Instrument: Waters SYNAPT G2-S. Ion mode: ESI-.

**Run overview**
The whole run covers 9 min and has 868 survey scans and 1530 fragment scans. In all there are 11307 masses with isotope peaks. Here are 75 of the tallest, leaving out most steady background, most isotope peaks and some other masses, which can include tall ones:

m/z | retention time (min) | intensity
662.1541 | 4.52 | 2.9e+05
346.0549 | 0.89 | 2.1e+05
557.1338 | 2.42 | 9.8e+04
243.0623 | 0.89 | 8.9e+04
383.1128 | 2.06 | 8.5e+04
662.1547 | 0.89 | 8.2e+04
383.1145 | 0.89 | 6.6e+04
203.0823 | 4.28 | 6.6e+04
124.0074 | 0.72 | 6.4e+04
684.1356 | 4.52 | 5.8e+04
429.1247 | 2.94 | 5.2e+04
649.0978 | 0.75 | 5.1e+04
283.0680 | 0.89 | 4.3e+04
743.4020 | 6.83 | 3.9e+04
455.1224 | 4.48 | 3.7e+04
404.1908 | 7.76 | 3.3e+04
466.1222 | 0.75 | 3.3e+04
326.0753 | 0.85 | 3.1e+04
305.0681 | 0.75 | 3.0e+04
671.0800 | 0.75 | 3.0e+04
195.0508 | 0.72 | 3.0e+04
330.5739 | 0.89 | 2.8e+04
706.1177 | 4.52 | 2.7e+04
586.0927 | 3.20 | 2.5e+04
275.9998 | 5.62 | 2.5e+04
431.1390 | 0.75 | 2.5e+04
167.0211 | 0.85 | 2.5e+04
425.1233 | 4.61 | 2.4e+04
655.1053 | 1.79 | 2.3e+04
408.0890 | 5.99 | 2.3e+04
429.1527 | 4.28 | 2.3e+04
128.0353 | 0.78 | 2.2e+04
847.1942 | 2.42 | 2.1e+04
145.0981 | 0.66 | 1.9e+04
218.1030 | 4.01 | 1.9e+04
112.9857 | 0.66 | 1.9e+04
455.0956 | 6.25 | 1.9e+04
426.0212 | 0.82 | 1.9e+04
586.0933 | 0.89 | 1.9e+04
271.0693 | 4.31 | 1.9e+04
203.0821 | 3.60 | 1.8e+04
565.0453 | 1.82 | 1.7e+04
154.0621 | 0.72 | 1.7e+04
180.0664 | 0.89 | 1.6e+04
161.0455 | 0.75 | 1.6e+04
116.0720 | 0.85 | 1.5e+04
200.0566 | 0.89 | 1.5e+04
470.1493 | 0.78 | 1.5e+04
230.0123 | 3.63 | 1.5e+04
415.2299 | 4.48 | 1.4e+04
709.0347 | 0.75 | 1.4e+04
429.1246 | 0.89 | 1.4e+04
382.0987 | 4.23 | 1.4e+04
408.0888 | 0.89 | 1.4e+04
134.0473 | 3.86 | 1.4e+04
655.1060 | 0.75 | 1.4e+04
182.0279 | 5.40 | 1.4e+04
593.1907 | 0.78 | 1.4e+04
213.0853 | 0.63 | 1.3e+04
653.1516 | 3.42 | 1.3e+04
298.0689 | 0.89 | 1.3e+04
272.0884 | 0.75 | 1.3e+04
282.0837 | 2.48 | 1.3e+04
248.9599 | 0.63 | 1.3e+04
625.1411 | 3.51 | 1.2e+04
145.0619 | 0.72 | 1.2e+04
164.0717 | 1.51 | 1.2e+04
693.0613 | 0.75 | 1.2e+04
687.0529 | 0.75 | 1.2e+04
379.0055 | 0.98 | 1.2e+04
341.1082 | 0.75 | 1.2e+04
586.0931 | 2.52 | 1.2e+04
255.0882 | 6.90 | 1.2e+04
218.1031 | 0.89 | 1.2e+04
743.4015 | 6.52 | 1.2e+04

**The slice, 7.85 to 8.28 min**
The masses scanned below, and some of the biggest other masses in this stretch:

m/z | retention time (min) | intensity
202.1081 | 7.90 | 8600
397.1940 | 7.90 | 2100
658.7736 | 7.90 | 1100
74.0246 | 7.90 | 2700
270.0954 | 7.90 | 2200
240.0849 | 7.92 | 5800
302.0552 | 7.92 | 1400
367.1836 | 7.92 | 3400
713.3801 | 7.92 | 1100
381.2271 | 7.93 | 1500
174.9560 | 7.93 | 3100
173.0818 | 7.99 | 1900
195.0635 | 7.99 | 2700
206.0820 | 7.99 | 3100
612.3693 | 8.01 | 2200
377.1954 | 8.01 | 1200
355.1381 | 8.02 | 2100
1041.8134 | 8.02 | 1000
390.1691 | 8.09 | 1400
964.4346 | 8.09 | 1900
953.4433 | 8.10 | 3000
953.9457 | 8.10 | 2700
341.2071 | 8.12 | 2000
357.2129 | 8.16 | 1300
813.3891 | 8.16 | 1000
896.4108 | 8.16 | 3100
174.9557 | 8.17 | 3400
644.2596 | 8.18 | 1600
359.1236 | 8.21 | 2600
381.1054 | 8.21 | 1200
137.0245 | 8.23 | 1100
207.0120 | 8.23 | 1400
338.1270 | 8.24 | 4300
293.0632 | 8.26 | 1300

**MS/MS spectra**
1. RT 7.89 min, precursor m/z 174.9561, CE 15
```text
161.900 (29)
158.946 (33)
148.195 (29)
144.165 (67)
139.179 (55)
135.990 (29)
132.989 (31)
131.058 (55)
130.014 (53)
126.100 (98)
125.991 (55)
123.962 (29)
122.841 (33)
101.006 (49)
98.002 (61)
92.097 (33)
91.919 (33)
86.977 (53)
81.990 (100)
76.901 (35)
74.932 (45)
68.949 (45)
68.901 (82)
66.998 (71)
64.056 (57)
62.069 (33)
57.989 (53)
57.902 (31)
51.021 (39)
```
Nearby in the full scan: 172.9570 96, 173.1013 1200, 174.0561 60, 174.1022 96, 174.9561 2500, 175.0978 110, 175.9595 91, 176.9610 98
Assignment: Tentative composition CH5O6P2-. Some main peaks are unassigned, so the spectrum may be mixed.

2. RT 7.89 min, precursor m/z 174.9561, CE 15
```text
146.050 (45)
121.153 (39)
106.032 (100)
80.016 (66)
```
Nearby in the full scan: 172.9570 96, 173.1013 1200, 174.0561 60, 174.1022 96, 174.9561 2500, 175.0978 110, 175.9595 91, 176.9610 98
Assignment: Tentative composition CH5O6P2-. A better scan would help confirm this. Some main peaks are unassigned, so the spectrum may be mixed.

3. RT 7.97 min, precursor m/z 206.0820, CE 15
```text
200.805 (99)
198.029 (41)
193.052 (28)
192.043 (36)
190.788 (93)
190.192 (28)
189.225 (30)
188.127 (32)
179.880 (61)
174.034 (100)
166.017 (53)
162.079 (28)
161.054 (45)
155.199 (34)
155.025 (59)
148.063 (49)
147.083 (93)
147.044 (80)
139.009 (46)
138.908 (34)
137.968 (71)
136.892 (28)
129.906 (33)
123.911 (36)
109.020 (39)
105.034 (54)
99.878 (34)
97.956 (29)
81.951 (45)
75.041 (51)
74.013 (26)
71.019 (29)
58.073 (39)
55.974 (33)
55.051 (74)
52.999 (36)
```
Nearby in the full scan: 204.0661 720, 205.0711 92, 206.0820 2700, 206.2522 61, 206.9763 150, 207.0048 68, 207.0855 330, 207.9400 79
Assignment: Tentative composition C11H12NO3-. Some main peaks are unassigned, so the spectrum may be mixed.

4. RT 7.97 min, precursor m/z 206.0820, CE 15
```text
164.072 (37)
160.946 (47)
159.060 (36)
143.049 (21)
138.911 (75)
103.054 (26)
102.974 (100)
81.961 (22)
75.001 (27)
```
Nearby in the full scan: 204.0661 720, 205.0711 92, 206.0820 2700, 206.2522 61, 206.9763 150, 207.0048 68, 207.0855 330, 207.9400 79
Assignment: Tentative composition C11H12NO3-. A better scan would help confirm this. Some main peaks are unassigned, so the spectrum may be mixed.

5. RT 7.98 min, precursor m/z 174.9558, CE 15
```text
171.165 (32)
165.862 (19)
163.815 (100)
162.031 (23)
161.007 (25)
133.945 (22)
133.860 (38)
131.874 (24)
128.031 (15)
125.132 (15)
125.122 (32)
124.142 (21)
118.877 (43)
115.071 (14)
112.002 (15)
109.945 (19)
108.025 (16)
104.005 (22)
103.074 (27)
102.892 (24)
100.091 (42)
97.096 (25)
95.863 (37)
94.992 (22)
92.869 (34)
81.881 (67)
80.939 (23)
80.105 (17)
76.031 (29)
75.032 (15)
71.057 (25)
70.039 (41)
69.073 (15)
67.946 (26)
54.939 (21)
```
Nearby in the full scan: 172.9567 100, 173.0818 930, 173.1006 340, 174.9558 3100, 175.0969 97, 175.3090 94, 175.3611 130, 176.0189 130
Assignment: Tentative composition CH5O6P2-. Some main peaks are unassigned, so the spectrum may be mixed.

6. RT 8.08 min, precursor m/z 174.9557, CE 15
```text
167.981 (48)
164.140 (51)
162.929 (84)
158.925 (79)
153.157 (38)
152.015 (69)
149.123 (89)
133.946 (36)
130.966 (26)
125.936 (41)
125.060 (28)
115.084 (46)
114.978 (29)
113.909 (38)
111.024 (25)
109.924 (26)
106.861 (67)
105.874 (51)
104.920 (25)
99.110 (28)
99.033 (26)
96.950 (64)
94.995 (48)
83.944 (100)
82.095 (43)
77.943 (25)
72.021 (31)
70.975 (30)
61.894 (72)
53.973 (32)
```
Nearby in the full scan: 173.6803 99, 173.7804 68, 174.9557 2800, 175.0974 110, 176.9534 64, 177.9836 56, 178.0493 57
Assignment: Tentative composition CH5O6P2-. Some main peaks are unassigned, so the spectrum may be mixed.

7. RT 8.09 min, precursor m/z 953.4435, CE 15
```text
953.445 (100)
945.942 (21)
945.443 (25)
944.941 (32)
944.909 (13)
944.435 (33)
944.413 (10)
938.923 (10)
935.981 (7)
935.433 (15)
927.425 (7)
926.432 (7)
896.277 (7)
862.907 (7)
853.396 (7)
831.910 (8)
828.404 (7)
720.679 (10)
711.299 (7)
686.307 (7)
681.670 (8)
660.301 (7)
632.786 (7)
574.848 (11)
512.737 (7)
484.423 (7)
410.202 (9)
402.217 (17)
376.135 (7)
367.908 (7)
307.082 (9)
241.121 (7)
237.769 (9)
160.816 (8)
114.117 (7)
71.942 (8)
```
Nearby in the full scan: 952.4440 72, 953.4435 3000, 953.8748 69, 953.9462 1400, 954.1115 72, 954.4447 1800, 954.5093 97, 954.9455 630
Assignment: Reads as multiply charged ion. Another ion of the same compound would help confirm this. (p = 0.90)

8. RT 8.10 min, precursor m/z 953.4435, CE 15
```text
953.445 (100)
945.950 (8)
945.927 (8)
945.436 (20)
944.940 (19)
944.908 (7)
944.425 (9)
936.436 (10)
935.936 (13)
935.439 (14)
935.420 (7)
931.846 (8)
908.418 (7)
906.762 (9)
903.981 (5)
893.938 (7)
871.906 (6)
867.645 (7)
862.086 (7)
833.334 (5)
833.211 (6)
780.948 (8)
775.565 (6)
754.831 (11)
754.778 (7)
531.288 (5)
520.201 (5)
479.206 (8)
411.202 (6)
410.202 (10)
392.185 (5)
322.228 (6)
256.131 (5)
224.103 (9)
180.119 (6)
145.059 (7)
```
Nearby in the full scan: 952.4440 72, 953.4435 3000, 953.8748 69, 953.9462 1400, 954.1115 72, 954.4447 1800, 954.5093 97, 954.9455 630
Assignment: Reads as multiply charged ion. Another ion of the same compound would help confirm this. (p = 0.90)

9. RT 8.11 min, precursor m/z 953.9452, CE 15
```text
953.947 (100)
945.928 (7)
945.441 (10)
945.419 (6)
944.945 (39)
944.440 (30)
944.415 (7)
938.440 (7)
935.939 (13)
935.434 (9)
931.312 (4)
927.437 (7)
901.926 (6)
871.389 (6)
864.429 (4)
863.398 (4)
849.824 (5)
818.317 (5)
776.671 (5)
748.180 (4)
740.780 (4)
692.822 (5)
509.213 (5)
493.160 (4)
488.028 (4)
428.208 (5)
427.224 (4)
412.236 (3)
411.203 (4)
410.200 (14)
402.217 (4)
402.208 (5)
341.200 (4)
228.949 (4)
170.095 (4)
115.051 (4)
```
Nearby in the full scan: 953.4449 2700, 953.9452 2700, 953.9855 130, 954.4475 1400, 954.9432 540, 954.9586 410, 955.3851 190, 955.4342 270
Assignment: Neutral losses: H2O to 935.939. The spectrum may be mixed.

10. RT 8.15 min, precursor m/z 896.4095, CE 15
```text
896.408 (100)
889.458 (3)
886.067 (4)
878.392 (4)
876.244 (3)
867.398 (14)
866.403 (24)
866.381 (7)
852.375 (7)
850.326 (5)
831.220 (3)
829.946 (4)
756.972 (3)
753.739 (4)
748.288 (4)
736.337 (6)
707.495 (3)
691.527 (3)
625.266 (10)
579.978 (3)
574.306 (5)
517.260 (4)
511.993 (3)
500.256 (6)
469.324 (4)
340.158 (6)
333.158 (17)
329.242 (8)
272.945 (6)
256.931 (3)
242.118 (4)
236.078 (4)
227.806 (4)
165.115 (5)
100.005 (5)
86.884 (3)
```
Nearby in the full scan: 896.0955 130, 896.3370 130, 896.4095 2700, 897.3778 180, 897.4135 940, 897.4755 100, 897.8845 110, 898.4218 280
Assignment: Neutral losses: CH2O to 866.403.

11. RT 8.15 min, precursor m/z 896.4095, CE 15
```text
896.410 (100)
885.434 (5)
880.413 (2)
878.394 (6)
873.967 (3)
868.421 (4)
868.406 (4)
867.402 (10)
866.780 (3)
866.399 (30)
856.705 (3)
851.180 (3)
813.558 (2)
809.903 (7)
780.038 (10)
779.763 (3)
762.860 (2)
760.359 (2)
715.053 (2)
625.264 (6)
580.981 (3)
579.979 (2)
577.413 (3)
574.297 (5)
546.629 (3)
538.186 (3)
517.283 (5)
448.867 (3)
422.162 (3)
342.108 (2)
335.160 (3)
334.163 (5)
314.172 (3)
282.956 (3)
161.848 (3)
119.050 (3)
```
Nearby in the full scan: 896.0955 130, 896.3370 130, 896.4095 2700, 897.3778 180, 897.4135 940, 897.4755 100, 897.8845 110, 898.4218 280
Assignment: Neutral losses: CO to 868.421, CH2O to 866.399.

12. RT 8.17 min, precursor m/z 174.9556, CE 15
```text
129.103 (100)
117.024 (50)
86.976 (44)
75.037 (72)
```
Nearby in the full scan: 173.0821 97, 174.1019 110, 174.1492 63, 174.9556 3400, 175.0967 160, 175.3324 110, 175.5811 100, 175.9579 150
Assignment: Tentative composition CH5O6P2-. Some main peaks are unassigned, so the spectrum may be mixed.

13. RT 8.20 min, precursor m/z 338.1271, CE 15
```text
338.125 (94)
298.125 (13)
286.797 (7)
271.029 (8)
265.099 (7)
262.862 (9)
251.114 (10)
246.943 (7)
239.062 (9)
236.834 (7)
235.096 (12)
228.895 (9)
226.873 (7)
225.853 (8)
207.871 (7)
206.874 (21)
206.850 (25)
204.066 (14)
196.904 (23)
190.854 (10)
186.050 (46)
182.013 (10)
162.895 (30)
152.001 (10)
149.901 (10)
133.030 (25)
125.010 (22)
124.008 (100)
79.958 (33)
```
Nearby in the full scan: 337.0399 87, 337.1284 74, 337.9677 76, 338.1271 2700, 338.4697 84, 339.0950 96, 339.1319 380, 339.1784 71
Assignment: Candidate ion formulas, none certain: C13H24NO7S- 0.22.

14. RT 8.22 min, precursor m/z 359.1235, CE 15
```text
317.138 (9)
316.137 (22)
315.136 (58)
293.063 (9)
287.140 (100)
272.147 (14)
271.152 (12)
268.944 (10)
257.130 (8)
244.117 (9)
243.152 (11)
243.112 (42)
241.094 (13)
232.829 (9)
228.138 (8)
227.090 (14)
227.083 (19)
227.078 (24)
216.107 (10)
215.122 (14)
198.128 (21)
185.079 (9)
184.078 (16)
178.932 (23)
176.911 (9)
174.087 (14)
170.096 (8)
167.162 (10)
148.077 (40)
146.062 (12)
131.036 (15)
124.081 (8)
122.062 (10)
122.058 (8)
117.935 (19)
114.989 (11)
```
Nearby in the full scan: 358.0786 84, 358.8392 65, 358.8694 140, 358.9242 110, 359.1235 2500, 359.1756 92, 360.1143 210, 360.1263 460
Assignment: Tentative composition C18H19N2O6-. (p = 0.57).
Fragment ions: 122.062 C7H8NO-; 131.036 C5H7O4-; 146.062 C9H8NO-; 148.077 C9H10NO-; 184.078 C12H10NO-; 198.128 C14H16N-; 227.083 C13H11N2O2-; 243.152 C15H19N2O-; 257.130 C15H17N2O2-; 287.140 C16H19N2O3-; 315.136 C17H19N2O4-
Structure candidates for C18H20N2O6 [M-H]-, most likely first: 19% O=C(O)C(NCCNC(C(=O)O)c1ccccc1O)c1ccccc1O; 10% O=C(O)CN(CCN(CC(=O)O)c1ccccc1O)c1ccccc1O; 71% other

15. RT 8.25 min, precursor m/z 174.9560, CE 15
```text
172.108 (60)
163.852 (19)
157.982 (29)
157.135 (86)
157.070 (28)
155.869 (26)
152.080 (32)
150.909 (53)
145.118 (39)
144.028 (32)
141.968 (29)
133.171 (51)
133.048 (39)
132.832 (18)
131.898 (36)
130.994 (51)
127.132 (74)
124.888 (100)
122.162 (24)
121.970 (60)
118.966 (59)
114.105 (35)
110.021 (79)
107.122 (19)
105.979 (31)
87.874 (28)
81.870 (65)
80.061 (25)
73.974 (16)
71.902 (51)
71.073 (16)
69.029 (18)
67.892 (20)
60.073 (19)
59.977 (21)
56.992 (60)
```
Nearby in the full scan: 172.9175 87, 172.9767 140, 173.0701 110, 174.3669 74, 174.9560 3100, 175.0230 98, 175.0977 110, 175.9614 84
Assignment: Tentative composition CH5O6P2-. Some main peaks are unassigned, so the spectrum may be mixed.

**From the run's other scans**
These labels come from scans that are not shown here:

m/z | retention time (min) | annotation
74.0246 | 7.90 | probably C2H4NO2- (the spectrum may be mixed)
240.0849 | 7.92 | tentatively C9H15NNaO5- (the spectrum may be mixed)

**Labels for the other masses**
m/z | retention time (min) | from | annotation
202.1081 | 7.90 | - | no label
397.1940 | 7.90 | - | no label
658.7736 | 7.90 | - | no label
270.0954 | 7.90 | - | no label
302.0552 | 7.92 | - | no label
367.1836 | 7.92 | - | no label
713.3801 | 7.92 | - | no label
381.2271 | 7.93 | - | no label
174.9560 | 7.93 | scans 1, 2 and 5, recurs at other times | tentatively CH5O6P2- (the spectrum may be mixed) (perhaps background, or a peak's tail)
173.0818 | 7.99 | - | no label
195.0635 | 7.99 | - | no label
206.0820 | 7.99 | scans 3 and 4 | tentatively C11H12NO3- (the spectrum may be mixed)
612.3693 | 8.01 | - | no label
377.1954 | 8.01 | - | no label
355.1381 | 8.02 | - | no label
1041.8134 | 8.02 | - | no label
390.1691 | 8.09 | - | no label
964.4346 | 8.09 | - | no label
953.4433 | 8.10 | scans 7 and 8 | probably a multiply charged ion
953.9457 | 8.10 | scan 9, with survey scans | probably an isotope peak of 953.4433
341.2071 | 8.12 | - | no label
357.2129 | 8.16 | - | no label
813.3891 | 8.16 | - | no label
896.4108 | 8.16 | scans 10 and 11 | no label
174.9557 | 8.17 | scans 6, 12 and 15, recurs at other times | tentatively CH5O6P2- (the spectrum may be mixed) (perhaps background, or a peak's tail)
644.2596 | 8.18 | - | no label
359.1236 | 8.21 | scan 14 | tentatively C18H19N2O6-
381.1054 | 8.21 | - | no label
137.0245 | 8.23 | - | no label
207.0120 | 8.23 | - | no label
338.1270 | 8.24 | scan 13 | no label
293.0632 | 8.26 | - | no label